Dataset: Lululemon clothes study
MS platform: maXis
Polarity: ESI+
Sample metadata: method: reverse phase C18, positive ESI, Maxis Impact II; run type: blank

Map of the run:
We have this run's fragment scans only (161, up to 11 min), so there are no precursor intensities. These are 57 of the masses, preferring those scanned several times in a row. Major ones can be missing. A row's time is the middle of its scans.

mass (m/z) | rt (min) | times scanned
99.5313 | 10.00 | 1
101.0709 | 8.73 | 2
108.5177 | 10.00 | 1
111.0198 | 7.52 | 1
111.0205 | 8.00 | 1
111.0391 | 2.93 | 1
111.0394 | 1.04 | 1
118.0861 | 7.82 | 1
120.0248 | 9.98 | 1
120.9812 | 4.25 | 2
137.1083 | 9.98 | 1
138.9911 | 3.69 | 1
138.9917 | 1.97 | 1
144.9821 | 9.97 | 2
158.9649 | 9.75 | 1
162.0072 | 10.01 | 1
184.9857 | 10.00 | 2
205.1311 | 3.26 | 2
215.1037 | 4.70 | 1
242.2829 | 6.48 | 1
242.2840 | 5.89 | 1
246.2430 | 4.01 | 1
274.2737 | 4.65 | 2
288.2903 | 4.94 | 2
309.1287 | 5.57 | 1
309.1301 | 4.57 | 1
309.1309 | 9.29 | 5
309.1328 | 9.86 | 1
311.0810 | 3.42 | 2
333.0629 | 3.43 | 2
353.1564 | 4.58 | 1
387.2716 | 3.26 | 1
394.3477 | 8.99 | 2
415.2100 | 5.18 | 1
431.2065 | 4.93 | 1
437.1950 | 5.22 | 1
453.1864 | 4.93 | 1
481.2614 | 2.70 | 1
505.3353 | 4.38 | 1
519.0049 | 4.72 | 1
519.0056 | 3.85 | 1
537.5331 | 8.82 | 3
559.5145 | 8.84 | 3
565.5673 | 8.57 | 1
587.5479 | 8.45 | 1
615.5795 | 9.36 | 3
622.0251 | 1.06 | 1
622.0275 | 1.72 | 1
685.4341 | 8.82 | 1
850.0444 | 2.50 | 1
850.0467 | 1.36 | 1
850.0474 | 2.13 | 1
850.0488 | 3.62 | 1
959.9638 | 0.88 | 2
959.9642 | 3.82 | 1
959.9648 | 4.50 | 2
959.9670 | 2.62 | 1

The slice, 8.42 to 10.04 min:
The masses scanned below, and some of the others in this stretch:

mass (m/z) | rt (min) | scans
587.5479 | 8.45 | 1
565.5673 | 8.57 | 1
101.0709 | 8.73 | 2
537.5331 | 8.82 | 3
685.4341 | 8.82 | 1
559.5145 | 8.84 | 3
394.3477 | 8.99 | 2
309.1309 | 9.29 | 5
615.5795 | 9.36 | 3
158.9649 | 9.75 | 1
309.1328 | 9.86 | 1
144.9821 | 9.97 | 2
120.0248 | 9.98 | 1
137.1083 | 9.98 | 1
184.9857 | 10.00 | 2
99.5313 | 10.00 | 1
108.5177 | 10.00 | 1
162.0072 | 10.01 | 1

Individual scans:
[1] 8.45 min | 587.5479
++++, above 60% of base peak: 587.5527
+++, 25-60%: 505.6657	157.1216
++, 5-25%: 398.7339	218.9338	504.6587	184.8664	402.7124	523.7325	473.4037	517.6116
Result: Composition C36H72N2NaO2+; not identified further. Another ion of the same compound would help confirm this.

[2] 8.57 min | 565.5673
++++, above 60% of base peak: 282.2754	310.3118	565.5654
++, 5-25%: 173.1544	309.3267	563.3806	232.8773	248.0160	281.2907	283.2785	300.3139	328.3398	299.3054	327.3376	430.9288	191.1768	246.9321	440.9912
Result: Best ion formula, uncertain: C36H73N2O2+.

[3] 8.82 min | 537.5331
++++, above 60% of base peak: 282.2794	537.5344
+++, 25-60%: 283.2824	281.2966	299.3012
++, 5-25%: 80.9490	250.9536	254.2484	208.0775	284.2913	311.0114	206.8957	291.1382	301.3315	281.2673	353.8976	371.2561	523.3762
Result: Best ion formula, uncertain: C34H69N2O2+.

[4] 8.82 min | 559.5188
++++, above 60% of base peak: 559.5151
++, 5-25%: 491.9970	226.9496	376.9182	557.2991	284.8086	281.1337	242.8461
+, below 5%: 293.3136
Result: Best ion formula, uncertain: C34H68N2NaO2+. Another ion of the same compound would help confirm this.

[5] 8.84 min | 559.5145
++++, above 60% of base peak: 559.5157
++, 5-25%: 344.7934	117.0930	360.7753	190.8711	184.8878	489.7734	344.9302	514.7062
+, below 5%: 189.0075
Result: Best ion formula, uncertain: C34H68N2NaO2+. Another ion of the same compound would help confirm this.

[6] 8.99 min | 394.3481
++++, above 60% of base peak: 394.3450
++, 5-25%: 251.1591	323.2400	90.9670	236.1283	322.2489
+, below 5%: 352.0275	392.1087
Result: Best ion formula, uncertain: C28H44N+. A better scan would help confirm this.

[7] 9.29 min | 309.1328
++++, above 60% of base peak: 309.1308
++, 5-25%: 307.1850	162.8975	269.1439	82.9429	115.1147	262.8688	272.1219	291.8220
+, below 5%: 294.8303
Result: Best ion formula, uncertain: C14H22NaO6+. Another ion of the same compound would help confirm this. Some main peaks are unassigned, so the spectrum may be mixed.

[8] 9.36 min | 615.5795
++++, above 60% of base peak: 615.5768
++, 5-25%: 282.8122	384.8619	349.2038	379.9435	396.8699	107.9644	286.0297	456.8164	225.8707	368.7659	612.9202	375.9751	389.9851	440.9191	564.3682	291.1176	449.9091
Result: Best ion formula, uncertain: C38H76N2NaO2+. Another ion of the same compound would help confirm this. Some main peaks are unassigned, so the spectrum may be mixed.

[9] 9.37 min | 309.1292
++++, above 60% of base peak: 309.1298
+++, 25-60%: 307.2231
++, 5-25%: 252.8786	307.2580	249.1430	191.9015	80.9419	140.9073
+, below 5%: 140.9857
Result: Composition C14H22NaO6+; not identified further. Another ion of the same compound would help confirm this.

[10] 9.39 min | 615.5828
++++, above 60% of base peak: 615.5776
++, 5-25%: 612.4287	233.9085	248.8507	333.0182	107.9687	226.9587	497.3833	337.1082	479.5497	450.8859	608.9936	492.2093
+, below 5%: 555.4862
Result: Best ion formula, uncertain: C38H76N2NaO2+. Another ion of the same compound would help confirm this.

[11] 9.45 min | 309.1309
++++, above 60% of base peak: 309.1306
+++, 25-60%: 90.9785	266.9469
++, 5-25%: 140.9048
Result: Composition C14H22NaO6+; not identified further. Another ion of the same compound would help confirm this.

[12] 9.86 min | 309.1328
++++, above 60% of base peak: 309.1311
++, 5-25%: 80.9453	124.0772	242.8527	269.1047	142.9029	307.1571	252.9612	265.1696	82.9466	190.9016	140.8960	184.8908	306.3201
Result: Best ion formula, uncertain: C14H22NaO6+. Another ion of the same compound would help confirm this. Some main peaks are unassigned, so the spectrum may be mixed.

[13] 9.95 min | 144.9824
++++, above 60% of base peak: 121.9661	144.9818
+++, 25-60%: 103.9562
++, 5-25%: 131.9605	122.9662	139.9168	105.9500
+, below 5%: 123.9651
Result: Best ion formula, uncertain: C5H2N2NaS+. A better scan would help confirm this. Some main peaks are unassigned, so the spectrum may be mixed.

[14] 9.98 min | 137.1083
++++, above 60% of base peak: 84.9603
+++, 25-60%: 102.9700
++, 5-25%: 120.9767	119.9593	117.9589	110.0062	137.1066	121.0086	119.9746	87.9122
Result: Best ion formula, uncertain: C8H13N2+. A better scan would help confirm this. Some main peaks are unassigned, so the spectrum may be mixed.

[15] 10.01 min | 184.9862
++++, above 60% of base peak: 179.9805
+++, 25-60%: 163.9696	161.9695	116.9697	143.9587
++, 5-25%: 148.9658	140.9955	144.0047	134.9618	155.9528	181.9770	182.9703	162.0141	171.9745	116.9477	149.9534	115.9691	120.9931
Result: Reads as inorganic or metal-containing ion. A better scan would help confirm this. Confidence 0.78.

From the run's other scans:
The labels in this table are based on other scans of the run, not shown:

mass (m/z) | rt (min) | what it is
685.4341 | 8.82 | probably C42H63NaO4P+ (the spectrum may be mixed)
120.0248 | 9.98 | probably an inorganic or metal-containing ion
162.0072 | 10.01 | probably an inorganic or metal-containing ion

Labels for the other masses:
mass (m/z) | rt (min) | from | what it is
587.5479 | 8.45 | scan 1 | probably C36H72N2NaO2+
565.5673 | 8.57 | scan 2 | tentatively C36H73N2O2+
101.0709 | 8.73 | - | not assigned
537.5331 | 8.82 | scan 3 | tentatively C34H69N2O2+
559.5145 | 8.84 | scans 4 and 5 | tentatively C34H68N2NaO2+
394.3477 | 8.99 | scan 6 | tentatively C28H44N+
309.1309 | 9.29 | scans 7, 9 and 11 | tentatively C14H22NaO6+ (the spectrum may be mixed)
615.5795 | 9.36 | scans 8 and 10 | tentatively C38H76N2NaO2+ (the spectrum may be mixed)
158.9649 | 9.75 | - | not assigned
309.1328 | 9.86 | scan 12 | tentatively C14H22NaO6+ (the spectrum may be mixed)
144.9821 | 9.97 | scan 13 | tentatively C5H2N2NaS+ (the spectrum may be mixed)
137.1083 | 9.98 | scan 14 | tentatively C8H13N2+ (the spectrum may be mixed)
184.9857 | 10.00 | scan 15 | probably an inorganic or metal-containing ion
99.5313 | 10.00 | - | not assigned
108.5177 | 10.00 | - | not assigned